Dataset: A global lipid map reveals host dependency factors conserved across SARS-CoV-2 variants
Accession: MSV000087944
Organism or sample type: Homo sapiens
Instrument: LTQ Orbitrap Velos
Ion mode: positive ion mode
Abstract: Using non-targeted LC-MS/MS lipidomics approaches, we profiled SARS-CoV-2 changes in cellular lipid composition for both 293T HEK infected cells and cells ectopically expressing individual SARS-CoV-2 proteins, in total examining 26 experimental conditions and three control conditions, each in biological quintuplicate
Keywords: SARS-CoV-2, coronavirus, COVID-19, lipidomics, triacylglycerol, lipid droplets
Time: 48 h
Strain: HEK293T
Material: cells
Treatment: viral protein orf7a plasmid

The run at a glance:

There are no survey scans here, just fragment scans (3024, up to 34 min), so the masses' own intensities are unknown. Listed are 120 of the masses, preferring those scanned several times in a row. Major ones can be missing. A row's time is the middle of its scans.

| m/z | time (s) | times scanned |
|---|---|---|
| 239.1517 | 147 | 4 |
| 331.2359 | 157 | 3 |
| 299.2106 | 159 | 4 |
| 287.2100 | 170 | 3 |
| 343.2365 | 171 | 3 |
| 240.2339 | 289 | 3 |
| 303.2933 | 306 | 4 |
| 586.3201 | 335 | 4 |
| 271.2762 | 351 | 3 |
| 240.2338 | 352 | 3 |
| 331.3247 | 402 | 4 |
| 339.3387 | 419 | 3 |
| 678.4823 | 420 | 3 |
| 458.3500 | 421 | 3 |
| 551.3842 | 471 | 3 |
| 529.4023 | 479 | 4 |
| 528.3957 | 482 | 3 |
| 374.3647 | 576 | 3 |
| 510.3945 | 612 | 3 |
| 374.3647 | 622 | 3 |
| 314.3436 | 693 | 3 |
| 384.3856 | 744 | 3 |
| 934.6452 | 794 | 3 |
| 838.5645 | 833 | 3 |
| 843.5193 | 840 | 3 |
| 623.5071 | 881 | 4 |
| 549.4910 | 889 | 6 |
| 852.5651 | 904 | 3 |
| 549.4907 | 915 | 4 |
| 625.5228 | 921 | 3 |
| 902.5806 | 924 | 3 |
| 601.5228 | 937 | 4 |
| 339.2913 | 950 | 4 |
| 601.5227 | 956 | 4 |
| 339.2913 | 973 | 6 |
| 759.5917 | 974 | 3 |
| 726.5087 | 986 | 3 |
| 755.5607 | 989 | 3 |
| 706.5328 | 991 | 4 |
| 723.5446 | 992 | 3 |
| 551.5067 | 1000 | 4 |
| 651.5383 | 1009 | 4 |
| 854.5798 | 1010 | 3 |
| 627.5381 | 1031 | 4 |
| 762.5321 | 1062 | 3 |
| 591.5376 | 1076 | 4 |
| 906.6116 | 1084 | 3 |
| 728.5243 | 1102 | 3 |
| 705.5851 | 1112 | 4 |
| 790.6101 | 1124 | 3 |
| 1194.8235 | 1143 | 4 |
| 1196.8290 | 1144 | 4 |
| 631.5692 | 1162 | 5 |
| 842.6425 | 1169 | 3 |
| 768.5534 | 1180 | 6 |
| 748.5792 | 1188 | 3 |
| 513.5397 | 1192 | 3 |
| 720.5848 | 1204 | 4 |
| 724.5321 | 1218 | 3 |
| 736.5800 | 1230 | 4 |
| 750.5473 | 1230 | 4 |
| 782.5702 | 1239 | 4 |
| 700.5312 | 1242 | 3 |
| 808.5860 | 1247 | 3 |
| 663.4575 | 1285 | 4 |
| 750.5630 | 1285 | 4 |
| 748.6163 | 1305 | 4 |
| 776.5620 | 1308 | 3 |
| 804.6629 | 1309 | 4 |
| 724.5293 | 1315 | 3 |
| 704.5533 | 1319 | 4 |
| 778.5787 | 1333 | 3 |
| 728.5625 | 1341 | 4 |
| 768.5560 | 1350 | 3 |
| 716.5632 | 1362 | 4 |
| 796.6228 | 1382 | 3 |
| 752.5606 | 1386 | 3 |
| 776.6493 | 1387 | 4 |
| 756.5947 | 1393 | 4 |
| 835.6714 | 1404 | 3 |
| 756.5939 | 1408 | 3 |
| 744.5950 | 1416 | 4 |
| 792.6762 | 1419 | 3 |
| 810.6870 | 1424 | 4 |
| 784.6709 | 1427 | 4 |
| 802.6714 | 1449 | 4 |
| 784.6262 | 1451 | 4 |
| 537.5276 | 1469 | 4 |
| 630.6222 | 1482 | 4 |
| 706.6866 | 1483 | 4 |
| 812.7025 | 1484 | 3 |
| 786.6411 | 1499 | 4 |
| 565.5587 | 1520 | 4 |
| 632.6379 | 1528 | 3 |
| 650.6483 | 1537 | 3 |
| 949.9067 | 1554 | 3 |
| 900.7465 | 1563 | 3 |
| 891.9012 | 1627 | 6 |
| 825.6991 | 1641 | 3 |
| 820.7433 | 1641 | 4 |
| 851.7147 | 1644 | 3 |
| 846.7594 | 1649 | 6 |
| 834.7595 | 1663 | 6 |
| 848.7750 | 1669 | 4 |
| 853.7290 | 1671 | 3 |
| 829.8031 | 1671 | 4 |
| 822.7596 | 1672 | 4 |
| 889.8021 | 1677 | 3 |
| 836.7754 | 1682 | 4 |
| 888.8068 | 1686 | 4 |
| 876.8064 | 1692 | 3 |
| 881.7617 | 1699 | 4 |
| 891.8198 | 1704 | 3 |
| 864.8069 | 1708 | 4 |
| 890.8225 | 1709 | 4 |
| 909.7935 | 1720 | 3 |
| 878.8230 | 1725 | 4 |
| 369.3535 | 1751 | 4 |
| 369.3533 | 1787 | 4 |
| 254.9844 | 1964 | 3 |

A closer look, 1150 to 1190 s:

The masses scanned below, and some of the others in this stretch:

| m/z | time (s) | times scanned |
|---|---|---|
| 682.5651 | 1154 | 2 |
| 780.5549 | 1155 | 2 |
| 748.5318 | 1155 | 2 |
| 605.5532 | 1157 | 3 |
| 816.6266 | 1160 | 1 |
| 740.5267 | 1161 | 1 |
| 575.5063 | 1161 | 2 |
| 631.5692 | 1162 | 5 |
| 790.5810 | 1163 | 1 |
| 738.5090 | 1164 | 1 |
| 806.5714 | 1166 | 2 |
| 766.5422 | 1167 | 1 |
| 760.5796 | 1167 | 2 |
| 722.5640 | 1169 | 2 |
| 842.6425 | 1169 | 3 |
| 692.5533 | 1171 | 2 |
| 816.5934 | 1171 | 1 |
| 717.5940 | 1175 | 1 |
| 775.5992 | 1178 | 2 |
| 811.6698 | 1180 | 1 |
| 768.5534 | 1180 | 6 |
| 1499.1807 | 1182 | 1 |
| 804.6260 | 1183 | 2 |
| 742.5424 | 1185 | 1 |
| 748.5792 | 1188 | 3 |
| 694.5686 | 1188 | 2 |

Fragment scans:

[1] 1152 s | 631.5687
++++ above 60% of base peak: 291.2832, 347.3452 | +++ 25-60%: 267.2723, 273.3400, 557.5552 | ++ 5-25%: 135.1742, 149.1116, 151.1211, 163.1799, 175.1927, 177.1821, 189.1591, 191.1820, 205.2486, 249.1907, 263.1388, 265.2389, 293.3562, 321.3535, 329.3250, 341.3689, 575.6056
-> Tentative composition C41H75O4+. A better scan would help confirm this. Much of the strong signal is not assigned to this ion.

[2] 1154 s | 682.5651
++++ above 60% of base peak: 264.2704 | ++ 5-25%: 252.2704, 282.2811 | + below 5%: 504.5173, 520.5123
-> Likely the lipid HexCer 34:1;O2 (C40H77NO8, [M+H-H2O]+).
Assigned peaks: m/z 252.2704 C17H34N+; m/z 264.2704 C18H34N+; m/z 282.2811 C18H36NO+; m/z 504.5173 C34H66NO+; m/z 520.5123 C34H66NO2+

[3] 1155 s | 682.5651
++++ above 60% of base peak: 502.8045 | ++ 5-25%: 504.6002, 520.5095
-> Ion formula C40H76NO7+; adduct and structure open. A better scan would help confirm this. Much of the strong signal is not assigned to this ion.

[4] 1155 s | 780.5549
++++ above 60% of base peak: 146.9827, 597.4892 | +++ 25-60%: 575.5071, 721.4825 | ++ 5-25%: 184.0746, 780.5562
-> C42H80NNaO8P+; most likely C42H80NO8P as [M+Na]+. No structure assigned. Class: Glycerophospholipids.
Assigned peaks: m/z 146.9827 C2H5NaO4P+; m/z 575.5071 C37H67O4+; m/z 721.4825 C39H71NaO8P+; m/z 780.5562 C42H80NNaO8P+ precursor

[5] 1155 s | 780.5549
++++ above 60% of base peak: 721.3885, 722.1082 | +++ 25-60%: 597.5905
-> Ion formula C42H80NNaO8P+; adduct and structure open. A better scan would help confirm this. Much of the strong signal is not assigned to this ion.

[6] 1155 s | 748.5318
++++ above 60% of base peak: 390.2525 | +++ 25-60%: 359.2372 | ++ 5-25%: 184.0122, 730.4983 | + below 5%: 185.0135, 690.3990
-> Tentative composition C43H75NO7P+.

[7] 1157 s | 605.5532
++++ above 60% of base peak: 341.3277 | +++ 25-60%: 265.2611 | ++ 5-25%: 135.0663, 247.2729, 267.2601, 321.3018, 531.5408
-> Ion formula C39H73O4+; adduct and structure open. A better scan would help confirm this. Much of the strong signal is not assigned to this ion.

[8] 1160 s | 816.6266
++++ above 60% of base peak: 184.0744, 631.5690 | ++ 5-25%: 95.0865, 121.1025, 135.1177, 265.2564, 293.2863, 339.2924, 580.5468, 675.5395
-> Tentative composition C44H87N3O8P+. This ion alone may not settle the call.
Assigned peaks: m/z 95.0865 C7H11+; m/z 121.1025 C9H13+; m/z 135.1177 C10H15+; m/z 184.0744 C5H15NO4P+; m/z 293.2863 C20H37O+; m/z 339.2924 C21H39O3+; m/z 631.5690 C41H75O4+

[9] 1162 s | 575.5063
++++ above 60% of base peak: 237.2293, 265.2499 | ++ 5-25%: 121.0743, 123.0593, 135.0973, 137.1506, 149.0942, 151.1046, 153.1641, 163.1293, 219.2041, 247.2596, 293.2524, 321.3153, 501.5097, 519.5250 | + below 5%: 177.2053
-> Tentative composition C37H67O4+. A better scan would help confirm this. Much of the strong signal is not assigned to this ion.

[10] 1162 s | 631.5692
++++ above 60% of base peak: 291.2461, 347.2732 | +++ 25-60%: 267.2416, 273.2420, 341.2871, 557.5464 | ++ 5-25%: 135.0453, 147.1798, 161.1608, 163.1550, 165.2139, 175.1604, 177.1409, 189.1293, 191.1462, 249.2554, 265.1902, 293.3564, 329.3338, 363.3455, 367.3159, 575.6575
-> Tentative composition C41H75O4+. A better scan would help confirm this.

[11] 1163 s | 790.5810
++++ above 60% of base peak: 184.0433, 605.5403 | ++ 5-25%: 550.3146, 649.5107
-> Tentative composition C46H81NO7P+. A better scan would help confirm this.

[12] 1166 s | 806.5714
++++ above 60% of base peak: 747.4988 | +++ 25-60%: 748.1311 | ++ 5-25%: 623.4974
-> Likely the lipid PC 36:3 (C44H82NO8P, [M+Na]+).
Assigned peaks: m/z 747.4988 C41H73NaO8P+

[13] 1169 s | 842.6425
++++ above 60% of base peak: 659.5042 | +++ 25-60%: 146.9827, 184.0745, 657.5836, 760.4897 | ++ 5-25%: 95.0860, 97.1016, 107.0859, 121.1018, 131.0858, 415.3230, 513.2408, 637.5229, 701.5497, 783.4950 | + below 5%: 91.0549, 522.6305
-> Fragments with one fitting formula: 121.1018 C9H13+, 107.0859 C8H11+, 97.1016 C7H13+, 95.0860 C7H11+.

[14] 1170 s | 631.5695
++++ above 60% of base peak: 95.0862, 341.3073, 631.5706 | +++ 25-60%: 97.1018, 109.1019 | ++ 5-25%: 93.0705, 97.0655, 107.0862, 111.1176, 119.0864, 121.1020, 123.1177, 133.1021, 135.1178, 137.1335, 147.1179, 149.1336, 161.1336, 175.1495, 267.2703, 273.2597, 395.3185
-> C41H75O4+; most likely C41H76O5 as [M+H-H2O]+. No structure assigned. Class: Glycerolipids.
Assigned peaks: m/z 93.0705 C7H9+; m/z 95.0862 C7H11+; m/z 97.0655 C6H9O+; m/z 97.1018 C7H13+; m/z 107.0862 C8H11+; m/z 109.1019 C8H13+; m/z 111.1176 C8H15+; m/z 119.0864 C9H11+; m/z 121.1020 C9H13+; m/z 123.1177 C9H15+; m/z 133.1021 C10H13+; m/z 135.1178 C10H15+; m/z 137.1335 C10H17+; m/z 147.1179 C11H15+; m/z 149.1336 C11H17+; m/z 161.1336 C12H17+; m/z 175.1495 C13H19+; m/z 267.2703 C18H35O+; m/z 273.2597 C20H33+; m/z 341.3073 C21H41O3+; m/z 395.3185 C24H43O4+; m/z 631.5706 C41H75O4+ precursor

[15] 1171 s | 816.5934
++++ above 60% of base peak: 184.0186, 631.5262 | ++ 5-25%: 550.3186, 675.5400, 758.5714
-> Tentative composition C48H83NO7P+. A better scan would help confirm this.
Assigned peaks: m/z 675.5400 C45H71O4+

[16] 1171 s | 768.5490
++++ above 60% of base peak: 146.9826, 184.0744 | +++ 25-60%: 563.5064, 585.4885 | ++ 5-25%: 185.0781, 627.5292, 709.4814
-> Tentative composition C43H77NO8P+. What was isolated is the M+2 isotope of that ion.

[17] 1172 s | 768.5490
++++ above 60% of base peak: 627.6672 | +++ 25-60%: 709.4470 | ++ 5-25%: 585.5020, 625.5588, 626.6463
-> Ion formula C43H77NO8P+; adduct and structure open. What was isolated is the M+2 isotope of that ion.

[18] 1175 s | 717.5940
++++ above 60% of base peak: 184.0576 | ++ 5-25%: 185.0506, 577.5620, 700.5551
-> Tentative composition C40H82N2O6P+. A better scan would help confirm this. Much of the strong signal is not assigned to this ion.

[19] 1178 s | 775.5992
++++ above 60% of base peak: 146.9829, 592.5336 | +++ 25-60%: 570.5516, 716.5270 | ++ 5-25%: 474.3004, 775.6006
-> Tentative composition C42H84N2O8P+. A better scan would help confirm this.
Assigned peaks: m/z 474.3004 C24H45NO6P+; m/z 570.5516 C38H70N2O+•; m/z 592.5336 C37H70NO4+; m/z 716.5270 C39H75NO8P+; m/z 775.6006 C42H84N2O8P+ precursor

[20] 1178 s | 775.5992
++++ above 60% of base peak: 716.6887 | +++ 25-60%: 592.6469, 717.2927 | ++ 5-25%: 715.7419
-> Tentative composition C42H84N2O8P+. Much of the strong signal is not assigned to this ion.

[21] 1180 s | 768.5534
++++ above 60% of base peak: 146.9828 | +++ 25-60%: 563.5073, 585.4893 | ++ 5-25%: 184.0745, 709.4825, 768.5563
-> C41H80NNaO8P+; most likely C41H80NO8P as [M+Na]+. No structure assigned. Class: Glycerophospholipids.
Assigned peaks: m/z 146.9828 C2H5NaO4P+; m/z 563.5073 C36H67O4+; m/z 585.4893 C36H66NaO4+; m/z 709.4825 C38H71NaO8P+; m/z 768.5563 C41H80NNaO8P+ precursor

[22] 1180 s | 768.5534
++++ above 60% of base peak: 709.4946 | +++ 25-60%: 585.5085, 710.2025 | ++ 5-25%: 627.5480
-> Tentative composition C41H80NNaO8P+. A better scan would help confirm this. Much of the strong signal is not assigned to this ion.

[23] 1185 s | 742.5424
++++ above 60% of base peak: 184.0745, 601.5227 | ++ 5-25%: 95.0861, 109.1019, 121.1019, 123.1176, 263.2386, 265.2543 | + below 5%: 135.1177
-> Ion formula C41H77NO8P+; adduct and structure open. Class: Glycerophospholipids.
Assigned peaks: m/z 95.0861 C7H11+; m/z 109.1019 C8H13+; m/z 121.1019 C9H13+; m/z 123.1176 C9H15+; m/z 135.1177 C10H15+; m/z 184.0745 C5H15NO4P+; m/z 263.2386 C18H31O+; m/z 265.2543 C18H33O+; m/z 601.5227 C39H69O4+

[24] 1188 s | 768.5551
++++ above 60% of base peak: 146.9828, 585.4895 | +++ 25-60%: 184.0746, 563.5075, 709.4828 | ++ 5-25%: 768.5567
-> C41H80NNaO8P+; most likely C41H80NO8P as [M+Na]+. No structure assigned. Class: Glycerophospholipids.
Assigned peaks: m/z 146.9828 C2H5NaO4P+; m/z 563.5075 C36H67O4+; m/z 709.4828 C38H71NaO8P+; m/z 768.5567 C41H80NNaO8P+ precursor

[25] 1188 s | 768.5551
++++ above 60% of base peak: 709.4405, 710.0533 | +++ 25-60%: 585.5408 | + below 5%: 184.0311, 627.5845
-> Tentative composition C41H80NNaO8P+. A better scan would help confirm this. Much of the strong signal is not assigned to this ion.

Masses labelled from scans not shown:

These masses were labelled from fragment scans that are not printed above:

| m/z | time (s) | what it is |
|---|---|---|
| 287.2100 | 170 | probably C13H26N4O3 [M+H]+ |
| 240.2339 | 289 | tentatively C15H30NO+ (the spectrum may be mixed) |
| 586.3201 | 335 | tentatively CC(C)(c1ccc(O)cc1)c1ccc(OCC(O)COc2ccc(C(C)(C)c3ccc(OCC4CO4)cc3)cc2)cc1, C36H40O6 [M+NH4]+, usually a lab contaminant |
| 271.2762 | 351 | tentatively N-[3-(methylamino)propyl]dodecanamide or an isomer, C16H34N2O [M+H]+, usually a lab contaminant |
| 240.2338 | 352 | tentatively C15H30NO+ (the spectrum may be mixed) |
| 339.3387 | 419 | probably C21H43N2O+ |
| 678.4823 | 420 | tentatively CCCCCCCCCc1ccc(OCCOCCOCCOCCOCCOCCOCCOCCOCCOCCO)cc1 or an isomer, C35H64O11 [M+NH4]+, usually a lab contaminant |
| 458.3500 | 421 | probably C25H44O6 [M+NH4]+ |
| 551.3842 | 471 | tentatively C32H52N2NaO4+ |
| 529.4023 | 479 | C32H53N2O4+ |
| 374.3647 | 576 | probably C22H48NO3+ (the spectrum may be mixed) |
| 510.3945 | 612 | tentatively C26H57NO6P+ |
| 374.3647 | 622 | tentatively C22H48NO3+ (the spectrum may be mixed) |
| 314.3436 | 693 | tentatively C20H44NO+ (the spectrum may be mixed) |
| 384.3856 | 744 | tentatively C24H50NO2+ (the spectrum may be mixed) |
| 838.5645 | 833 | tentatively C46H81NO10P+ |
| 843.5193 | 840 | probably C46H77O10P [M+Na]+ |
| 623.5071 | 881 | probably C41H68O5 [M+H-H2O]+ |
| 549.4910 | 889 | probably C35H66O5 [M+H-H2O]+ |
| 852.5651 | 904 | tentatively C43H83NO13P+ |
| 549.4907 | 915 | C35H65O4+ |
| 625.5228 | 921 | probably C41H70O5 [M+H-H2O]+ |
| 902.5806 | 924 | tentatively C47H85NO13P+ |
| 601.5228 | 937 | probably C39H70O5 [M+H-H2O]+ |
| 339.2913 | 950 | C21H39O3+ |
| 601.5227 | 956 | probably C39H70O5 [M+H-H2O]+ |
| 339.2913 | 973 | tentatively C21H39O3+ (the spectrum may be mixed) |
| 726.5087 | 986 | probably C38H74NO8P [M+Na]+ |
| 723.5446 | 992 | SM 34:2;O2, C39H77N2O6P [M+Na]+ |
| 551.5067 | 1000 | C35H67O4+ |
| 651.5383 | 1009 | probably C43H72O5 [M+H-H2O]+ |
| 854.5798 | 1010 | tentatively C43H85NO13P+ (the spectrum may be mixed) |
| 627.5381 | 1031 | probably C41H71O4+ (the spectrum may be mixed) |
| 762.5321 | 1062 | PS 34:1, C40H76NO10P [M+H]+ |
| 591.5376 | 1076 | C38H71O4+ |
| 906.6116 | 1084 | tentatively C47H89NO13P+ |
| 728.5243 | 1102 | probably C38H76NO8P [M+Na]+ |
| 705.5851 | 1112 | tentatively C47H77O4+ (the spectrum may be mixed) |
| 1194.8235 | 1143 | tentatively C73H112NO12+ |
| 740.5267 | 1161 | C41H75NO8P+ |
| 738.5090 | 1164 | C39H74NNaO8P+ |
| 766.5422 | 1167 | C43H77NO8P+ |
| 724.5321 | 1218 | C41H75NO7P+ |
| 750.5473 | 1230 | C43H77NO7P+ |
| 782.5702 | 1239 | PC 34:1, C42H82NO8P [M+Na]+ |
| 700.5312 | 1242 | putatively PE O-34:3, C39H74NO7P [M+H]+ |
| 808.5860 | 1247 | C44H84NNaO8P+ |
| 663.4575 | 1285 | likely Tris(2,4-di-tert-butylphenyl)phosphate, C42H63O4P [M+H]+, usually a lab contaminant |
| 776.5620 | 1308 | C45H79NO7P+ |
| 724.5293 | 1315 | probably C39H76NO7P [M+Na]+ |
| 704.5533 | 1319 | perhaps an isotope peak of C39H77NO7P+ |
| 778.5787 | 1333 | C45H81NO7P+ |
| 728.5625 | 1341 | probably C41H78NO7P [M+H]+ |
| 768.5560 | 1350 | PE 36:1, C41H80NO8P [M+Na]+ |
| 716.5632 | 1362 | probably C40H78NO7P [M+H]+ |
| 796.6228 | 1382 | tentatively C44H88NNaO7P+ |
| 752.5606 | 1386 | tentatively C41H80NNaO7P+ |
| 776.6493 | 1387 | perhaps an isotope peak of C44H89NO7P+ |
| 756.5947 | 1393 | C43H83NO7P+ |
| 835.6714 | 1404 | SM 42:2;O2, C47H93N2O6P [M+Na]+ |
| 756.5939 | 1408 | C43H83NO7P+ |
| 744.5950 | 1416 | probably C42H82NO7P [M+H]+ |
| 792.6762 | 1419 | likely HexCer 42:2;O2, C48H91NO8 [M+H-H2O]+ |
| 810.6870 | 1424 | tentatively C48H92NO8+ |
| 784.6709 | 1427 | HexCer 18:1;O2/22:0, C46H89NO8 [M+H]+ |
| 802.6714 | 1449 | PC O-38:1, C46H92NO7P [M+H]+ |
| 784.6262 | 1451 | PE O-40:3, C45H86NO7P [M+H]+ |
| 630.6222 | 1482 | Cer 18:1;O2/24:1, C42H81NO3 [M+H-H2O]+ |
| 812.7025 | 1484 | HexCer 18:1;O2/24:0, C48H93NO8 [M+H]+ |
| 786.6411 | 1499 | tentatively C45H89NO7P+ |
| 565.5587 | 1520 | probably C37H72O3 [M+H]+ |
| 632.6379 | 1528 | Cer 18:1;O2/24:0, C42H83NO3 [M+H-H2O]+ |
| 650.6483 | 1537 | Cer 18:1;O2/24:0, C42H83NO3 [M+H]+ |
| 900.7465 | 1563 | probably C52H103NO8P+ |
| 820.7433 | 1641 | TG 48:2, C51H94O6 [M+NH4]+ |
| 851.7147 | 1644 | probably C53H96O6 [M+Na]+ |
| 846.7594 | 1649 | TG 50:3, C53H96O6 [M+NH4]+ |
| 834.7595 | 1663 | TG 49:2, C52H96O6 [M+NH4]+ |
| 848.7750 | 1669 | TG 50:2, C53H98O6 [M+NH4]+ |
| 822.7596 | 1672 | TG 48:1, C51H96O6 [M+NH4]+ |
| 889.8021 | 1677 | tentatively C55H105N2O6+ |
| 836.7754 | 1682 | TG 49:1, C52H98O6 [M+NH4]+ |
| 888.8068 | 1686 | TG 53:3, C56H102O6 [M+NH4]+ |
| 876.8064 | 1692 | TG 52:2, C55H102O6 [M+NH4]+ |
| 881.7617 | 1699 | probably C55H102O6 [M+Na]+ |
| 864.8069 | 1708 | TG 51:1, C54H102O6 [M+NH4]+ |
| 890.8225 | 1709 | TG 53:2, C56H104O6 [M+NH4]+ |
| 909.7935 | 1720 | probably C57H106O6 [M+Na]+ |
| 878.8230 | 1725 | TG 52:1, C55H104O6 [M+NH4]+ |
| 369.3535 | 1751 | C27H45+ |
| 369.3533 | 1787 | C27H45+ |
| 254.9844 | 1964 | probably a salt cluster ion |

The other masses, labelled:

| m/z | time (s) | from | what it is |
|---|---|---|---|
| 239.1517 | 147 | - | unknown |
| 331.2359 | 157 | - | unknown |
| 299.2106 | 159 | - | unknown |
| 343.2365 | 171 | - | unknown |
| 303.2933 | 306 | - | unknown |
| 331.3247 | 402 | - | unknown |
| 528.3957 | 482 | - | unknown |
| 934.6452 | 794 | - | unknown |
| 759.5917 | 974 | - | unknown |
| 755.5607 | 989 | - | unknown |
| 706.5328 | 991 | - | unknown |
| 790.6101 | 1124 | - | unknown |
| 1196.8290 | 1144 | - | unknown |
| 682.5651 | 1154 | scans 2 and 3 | likely HexCer 34:1;O2, C40H77NO8 [M+H-H2O]+ |
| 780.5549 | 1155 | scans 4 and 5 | probably C42H80NO8P [M+Na]+ |
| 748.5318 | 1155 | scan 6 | tentatively C43H75NO7P+ |
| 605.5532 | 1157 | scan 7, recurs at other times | probably C39H73O4+ (the spectrum may be mixed) (perhaps background, or a peak's tail) |
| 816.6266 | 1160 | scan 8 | tentatively C44H87N3O8P+ |
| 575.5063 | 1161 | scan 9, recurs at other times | tentatively C37H67O4+ (the spectrum may be mixed) (perhaps background, or a peak's tail) |
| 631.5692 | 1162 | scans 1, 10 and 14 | probably C41H76O5 [M+H-H2O]+ |
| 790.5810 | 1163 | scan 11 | tentatively C46H81NO7P+ |
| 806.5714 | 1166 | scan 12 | likely PC 36:3, C44H82NO8P [M+Na]+ |
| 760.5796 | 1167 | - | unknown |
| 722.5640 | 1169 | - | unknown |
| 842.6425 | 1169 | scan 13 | unknown |
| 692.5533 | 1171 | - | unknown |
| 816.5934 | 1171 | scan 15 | tentatively C48H83NO7P+ |
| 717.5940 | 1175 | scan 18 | tentatively C40H82N2O6P+ (the spectrum may be mixed) |
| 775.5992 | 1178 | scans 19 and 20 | tentatively C42H84N2O8P+ |
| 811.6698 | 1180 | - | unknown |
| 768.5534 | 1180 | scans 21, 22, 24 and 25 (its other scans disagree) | probably C41H80NO8P [M+Na]+ |
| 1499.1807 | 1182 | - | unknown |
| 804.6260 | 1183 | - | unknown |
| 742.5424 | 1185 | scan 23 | C41H77NO8P+ |
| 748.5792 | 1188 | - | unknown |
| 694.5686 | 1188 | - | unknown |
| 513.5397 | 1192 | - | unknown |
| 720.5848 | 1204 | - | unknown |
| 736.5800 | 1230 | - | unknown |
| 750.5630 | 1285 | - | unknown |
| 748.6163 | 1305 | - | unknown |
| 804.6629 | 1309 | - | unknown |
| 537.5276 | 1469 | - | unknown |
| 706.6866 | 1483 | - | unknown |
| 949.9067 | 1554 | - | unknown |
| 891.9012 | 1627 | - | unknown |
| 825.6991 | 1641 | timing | probably [M+Na]+ of the molecule that gives 820.7433 (TG 48:2) |
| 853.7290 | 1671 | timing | probably [M+Na]+ of the molecule that gives 848.7750 (TG 50:2) |
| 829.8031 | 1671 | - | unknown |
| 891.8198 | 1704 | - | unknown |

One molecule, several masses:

- At 1641 s, 2 masses probably come from one molecule, TG 48:2 (C51H94O6): 820.7433 [M+NH4]+ and 825.6991 [M+Na]+.
- At 1669 s, 2 masses probably come from one molecule, TG 50:2 (C53H98O6): 848.7750 [M+NH4]+ and 853.7290 [M+Na]+.